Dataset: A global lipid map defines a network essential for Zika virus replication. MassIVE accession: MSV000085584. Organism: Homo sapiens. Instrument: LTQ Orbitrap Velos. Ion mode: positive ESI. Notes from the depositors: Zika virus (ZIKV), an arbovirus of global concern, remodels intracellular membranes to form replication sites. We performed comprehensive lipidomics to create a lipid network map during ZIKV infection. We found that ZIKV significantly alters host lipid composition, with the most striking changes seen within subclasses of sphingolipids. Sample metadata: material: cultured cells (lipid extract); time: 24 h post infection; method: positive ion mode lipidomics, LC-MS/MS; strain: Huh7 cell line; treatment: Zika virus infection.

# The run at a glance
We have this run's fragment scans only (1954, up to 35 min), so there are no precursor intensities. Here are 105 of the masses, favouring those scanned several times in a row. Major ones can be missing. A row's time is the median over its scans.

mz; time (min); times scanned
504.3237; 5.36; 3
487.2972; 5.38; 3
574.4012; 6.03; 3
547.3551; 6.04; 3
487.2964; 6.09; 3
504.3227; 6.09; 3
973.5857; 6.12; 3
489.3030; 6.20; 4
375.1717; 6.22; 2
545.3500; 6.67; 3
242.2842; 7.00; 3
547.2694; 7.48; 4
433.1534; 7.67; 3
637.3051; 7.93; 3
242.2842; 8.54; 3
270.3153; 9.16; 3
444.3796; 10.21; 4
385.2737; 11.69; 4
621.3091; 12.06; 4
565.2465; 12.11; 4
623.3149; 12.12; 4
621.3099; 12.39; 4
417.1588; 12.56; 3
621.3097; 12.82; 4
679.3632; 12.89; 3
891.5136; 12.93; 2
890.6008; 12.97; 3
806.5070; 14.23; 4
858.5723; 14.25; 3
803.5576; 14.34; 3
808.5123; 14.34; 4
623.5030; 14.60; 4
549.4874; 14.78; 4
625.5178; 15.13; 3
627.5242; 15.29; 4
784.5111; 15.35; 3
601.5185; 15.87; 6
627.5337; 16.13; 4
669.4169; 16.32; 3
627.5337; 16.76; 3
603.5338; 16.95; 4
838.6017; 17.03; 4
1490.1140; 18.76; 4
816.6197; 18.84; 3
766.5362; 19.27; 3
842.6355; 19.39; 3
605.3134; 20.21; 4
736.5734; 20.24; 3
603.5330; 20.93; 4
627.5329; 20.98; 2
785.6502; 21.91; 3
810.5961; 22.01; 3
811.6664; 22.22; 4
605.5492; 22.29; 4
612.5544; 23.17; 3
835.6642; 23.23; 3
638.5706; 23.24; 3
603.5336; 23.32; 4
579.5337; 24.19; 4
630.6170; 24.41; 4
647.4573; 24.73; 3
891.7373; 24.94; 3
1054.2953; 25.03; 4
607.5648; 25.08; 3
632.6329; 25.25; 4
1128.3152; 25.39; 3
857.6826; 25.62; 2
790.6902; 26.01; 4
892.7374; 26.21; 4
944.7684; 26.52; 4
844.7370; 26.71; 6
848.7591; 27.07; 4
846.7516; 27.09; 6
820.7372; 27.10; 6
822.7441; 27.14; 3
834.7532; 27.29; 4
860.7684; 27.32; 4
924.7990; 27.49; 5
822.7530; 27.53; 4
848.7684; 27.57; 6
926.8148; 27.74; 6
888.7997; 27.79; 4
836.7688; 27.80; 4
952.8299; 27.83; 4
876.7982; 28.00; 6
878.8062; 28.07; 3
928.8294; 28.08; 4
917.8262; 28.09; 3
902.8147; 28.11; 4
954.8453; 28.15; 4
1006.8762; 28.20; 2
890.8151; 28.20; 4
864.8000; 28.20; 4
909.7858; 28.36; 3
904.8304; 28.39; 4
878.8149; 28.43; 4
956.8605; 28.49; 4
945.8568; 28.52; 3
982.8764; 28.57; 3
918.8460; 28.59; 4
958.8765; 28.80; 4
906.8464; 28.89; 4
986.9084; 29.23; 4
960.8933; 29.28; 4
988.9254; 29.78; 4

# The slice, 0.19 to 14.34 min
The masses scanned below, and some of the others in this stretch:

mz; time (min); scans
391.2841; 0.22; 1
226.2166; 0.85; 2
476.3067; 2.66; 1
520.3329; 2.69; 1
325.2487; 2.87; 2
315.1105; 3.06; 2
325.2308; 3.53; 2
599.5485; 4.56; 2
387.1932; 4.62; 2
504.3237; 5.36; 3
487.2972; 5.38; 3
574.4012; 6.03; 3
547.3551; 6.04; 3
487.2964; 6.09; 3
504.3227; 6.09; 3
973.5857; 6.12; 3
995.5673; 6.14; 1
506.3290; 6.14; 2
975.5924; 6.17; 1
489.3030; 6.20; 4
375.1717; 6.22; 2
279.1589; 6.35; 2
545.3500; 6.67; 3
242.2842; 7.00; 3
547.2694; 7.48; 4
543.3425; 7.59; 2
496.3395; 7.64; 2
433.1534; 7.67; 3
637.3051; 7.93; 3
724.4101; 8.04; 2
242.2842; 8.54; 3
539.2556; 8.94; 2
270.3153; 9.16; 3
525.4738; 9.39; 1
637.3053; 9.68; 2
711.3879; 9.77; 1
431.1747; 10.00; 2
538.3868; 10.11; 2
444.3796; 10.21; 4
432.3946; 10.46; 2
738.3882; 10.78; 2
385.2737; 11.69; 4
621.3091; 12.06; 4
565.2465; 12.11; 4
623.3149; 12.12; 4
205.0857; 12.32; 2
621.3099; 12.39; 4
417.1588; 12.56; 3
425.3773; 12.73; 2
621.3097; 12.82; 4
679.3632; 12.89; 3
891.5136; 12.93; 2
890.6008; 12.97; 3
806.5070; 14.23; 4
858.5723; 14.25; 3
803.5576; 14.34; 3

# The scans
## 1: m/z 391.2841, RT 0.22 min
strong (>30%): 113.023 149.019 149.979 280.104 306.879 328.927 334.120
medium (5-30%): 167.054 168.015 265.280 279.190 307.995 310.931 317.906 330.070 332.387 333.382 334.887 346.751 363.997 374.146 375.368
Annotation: Tentative composition C24H39O4+. Much of the strong signal is not assigned to this ion.

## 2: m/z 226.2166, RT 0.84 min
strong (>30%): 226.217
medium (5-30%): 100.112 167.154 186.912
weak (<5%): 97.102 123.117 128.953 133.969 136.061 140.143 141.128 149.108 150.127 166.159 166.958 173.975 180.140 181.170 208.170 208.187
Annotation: By mass alone: 167.154 C10H19N2+, 166.159 C11H20N+, 141.128 C9H17O+, 140.143 C9H18N+, 123.117 C9H15+, 100.112 C6H14N+.

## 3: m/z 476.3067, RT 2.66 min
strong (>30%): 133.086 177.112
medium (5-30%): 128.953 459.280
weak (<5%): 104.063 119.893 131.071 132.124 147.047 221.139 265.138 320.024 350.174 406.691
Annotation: Likely decaethylene glycol, OCCOCCOCCOCCOCCOCCOCCOCCOCCOCCO (C20H42O11, [M+NH4]+). (p = 0.84). Likely class: Organooxygen compounds.
Assigned peaks: 133.086 = C6H13O3+ (piece *CCOCCOCCO) | 177.112 = C8H17O4+ (piece *CCOCCOCCOCCO) | 459.280 = C20H43O11+
Possible structures for C20H42O11 [M+NH4]+ (probability): decaethylene glycol, OCCOCCOCCOCCOCCOCCOCCOCCOCCOCCO, p=0.84 | not listed, p=0.16

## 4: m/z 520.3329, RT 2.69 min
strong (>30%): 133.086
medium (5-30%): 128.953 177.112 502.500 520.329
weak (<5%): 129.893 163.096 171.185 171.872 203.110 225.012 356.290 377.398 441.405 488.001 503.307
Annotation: By mass alone: 133.086 C6H13O3+.

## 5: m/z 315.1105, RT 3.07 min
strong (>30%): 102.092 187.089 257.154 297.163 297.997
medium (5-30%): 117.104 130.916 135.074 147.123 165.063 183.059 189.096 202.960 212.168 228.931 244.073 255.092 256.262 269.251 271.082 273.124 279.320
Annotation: By mass alone: 147.123 C5H15N4O+, 102.092 C5H12NO+.

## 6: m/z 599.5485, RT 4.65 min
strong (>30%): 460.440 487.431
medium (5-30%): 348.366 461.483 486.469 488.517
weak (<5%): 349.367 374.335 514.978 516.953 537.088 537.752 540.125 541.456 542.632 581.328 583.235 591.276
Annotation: Tentative formulas, best first: C39H71N2O2+, score 0.09.

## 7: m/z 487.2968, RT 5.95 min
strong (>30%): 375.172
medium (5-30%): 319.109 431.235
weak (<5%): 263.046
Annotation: [M+H]+ of C29H43O4P; best candidate, uncertain: CC(C)(C)c1cc2c(c(C(C)(C)C)c1)OP(=O)(O)Oc1c(cc(C(C)(C)C)cc1C(C)(C)C)C2. (p = 0.54). Likely class: Organic phosphoric acids and derivatives.
Assigned peaks: 319.109 = C17H20O4P+ | 375.172 = C21H28O4P+ | 431.235 = C25H36O4P+
Possible structures for C29H43O4P [M+H]+ (probability): CC(C)(C)c1cc2c(c(C(C)(C)C)c1)OP(=O)(O)Oc1c(cc(C(C)(C)C)cc1C(C)(C)C)C2, p=0.54 | CC(C)(C)c1ccc2c(C(C)(C)C)c1Cc1c(C(C)(C)C)ccc(c1C(C)(C)C)OP(=O)(O)O2, p=0.04 | COP1(=O)Oc2c(cc(C(C)(C)C)cc2C(C)(C)C)-c2cc(C(C)(C)C)cc(C(C)(C)C)c2O1, p=0.04 | CC(C)(C)c1cc2c(c(C(C)(C)C)c1)Cc1c(cc(C(C)(C)C)cc1C(C)(C)C)OP(=O)(O)O2, p=0.04 | not listed, p=0.34

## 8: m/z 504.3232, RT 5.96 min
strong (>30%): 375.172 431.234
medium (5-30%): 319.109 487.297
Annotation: Comes out with scan 7, and the two masses fit one molecule, C29H43O4P, as [M+H]+ there and [M+NH4]+ here. So this ion is probably C29H47NO4P+.
Assigned peaks: 319.109 = C17H20O4P+ | 375.172 = C21H28O4P+ | 431.234 = C25H36O4P+ | 487.297 = C29H44O4P+
Possible structures for C29H43O4P [M+NH4]+ (probability): CC(C)(C)c1cc2c(c(C(C)(C)C)c1)OP(=O)(O)Oc1c(cc(C(C)(C)C)cc1C(C)(C)C)C2, p=0.47 | not listed, p=0.53

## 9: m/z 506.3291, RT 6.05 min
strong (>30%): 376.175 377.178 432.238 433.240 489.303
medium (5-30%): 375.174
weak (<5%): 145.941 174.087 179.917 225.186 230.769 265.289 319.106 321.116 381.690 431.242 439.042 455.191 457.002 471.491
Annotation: Neutral losses: NH3 to 489.303. Tentative formulas, best first: C29H48NO4S+, score 0.56; C23H49NNaO9+, score 0.09. If C29H48NO4S+: assigned ions: 489.303 C29H45O4S+, 433.240 C25H37O4S+, 377.178 C21H29O4S+.

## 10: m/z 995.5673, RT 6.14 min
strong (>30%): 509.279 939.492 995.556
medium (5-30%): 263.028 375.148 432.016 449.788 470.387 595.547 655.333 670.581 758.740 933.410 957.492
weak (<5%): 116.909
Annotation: Appears at about the same time as scan 7, and together they fit one molecule, C29H43O4P, as [M+H]+ there and [2M+Na]+ here. That would make the ion C58H86NaO8P2+.

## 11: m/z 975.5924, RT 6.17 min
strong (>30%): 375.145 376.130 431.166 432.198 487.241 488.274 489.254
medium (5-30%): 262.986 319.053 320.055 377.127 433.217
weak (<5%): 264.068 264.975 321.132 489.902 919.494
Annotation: Tentative composition C58H87O8P2+. The selected precursor is its M+2 isotope peak. (p = 0.72)

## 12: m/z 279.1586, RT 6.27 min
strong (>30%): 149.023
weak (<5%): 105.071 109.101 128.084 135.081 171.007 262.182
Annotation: Ion C16H23O4+, likely [M+H]+ of C16H22O4; structure open. (p = 0.99). Likely class: Benzene and substituted derivatives.
Assigned peaks: 149.023 = C8H5O3+

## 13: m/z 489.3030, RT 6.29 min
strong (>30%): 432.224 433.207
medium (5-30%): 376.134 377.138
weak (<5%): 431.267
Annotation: Tentative composition C29H44O4P+. The selected precursor is its M+2 isotope peak.

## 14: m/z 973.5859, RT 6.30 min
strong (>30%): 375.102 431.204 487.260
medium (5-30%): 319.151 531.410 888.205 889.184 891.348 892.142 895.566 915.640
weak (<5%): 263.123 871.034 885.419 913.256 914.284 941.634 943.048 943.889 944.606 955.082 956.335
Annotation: This mass peaks at the same time as that of scan 7, and together they fit one molecule, C29H43O4P, as [M+H]+ there and [2M+H]+ here. The ion is then C58H87O8P2+.
Assigned peaks: 375.102 = C26H15O3+

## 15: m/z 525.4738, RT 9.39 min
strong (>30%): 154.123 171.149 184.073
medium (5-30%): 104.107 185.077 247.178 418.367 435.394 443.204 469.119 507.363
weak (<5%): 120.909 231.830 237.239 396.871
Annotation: By mass alone: 171.149 C9H19N2O+, 154.123 C9H16NO+, 104.107 C5H14NO+.

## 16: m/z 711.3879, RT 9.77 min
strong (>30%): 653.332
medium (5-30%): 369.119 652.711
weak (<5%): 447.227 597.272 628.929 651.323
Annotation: Formula only (level 4): C38H47FN10O3, [M+H]+.
Assigned peaks: 369.119 = C19H13N8O+ | 653.332 = C36H42FN8O3+

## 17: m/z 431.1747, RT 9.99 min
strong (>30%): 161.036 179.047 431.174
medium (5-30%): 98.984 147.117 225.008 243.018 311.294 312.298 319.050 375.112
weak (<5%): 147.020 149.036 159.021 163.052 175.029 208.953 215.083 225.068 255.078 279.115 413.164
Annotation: Tentative composition C20H33O6P2+. (p = 0.52).
Assigned peaks: 147.117 = C11H15+ | 161.036 = C6H10O3P+ | 175.029 = C3H13O4P2+ | 225.008 = C6H11O5P2+ | 243.018 = C6H13O6P2+ | 319.050 = C12H17O6P2+ | 375.112 = C16H25O6P2+ | 431.174 = precursor
Possible structures for C20H32O6P2 [M+H]+ (probability): COP1OCC2(CO1)COP(Oc1ccc(C(C)(C)C)cc1C(C)(C)C)OC2 (in silico), p=0.18 | not listed, p=0.82

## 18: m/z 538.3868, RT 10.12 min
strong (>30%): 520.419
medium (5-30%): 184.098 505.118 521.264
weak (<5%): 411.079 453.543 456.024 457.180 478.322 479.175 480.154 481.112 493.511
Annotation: The ion is C27H57NO7P+. A better scan would help confirm this. Much of the strong signal is not assigned to this ion.

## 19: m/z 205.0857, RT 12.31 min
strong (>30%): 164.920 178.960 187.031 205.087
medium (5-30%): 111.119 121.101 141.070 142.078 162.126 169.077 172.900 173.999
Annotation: Reads as inorganic or metal-containing ion. A better scan would help confirm this. (p = 0.78)

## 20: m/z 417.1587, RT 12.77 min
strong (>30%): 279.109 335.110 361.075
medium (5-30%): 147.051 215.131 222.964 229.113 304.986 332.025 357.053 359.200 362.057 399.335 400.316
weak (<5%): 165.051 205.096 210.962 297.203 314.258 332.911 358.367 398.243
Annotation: Tentative composition C19H31O6P2+. A better scan would help confirm this. Much of the strong signal is not assigned to this ion.

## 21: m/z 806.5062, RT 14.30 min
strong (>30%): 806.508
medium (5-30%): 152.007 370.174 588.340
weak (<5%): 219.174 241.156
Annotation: [M+Na]+ of C48H69N3O6; a weak lead is CC(C)Cc1cc(Cn2c(=O)n(Cc3cc(CC(C)C)c(O)c(C(C)(C)C)c3)c(=O)n(Cc3cc(CC(C)C)c(O)c(C(C)(C)C)c3)c2=O)cc(C(C)(C)C)c1O or something close to it. (p = 0.51). Likely class: Benzene and substituted derivatives.
Assigned peaks: 152.007 = C3H3N3NaO3+ | 219.174 = C15H23O+ | 241.156 = C15H22NaO+ | 370.174 = C18H25N3NaO4+ | 806.508 = precursor

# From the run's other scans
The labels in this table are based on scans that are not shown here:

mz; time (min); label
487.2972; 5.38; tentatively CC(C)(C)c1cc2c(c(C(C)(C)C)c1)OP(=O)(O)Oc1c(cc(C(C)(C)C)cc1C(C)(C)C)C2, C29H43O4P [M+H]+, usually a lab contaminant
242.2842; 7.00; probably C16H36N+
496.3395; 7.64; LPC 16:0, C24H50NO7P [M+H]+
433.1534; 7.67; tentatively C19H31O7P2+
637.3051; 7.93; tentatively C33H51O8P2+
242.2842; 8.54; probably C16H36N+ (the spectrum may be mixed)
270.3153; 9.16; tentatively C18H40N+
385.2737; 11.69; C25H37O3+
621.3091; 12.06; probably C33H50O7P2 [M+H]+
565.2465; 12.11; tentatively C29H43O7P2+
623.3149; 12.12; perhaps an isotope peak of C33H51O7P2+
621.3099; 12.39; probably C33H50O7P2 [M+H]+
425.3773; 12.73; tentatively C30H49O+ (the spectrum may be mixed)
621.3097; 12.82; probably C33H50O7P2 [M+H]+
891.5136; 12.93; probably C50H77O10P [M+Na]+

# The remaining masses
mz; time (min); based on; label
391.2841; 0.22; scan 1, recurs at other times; tentatively C24H39O4+ (the spectrum may be mixed) (perhaps background, or a peak's tail)
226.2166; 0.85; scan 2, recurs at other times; unknown (perhaps background, or a peak's tail)
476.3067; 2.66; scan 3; likely decaethylene glycol, C20H42O11 [M+NH4]+, usually a lab contaminant
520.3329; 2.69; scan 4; unknown
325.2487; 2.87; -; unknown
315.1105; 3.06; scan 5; unknown
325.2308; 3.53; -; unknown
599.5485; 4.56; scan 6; unknown
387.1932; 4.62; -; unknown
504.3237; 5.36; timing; probably [M+NH4]+ of the molecule that gives 487.2972 (C29H43O4P), usually a lab contaminant
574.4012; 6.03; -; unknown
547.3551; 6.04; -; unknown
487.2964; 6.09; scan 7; tentatively CC(C)(C)c1cc2c(c(C(C)(C)C)c1)OP(=O)(O)Oc1c(cc(C(C)(C)C)cc1C(C)(C)C)C2, C29H43O4P [M+H]+, usually a lab contaminant
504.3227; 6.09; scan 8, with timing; probably [M+NH4]+ of the molecule that gives 487.2964 (C29H43O4P), usually a lab contaminant
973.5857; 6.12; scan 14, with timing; probably [2M+H]+ of the molecule that gives 487.2964 (C29H43O4P), usually a lab contaminant
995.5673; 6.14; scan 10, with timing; probably [2M+Na]+ of the molecule that gives 487.2964 (C29H43O4P), usually a lab contaminant
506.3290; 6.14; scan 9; unknown
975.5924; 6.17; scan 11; perhaps an isotope peak of C58H87O8P2+
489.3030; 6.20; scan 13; perhaps an isotope peak of C29H44O4P+
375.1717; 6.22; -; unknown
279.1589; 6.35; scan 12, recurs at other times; probably C16H22O4 [M+H]+ (perhaps background, or a peak's tail)
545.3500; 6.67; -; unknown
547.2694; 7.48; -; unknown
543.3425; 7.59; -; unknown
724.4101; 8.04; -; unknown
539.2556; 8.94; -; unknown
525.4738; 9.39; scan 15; unknown
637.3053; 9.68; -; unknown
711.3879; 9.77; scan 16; probably C38H47FN10O3 [M+H]+
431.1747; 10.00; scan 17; tentatively C20H33O6P2+
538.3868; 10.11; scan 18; probably C27H57NO7P+ (the spectrum may be mixed)
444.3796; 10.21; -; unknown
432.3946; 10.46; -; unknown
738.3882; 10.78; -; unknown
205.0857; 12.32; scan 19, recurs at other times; probably an inorganic or metal-containing ion (perhaps background, or a peak's tail)
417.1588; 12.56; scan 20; tentatively C19H31O6P2+ (the spectrum may be mixed)
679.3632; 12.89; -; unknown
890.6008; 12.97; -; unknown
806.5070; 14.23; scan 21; tentatively CC(C)Cc1cc(Cn2c(=O)n(Cc3cc(CC(C)C)c(O)c(C(C)(C)C)c3)c(=O)n(Cc3cc(CC(C)C)c(O)c(C(C)(C)C)c3)c2=O)cc(C(C)(C)C)c1O or an isomer, C48H69N3O6 [M+Na]+, usually a lab contaminant
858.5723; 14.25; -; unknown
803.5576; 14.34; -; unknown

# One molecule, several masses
- At 5.38 min, 2 masses probably come from one molecule, tentatively CC(C)(C)c1cc2c(c(C(C)(C)C)c1)OP(=O)(O)Oc1c(cc(C(C)(C)C)cc1C(C)(C)C)C2 (C29H43O4P), usually a lab contaminant: 487.2972 [M+H]+ and 504.3237 [M+NH4]+.
- At 6.09 min, 4 masses probably come from one molecule, tentatively CC(C)(C)c1cc2c(c(C(C)(C)C)c1)OP(=O)(O)Oc1c(cc(C(C)(C)C)cc1C(C)(C)C)C2 (C29H43O4P), usually a lab contaminant: 487.2964 [M+H]+, 504.3227 [M+NH4]+, 973.5857 [2M+H]+ and 995.5673 [2M+Na]+.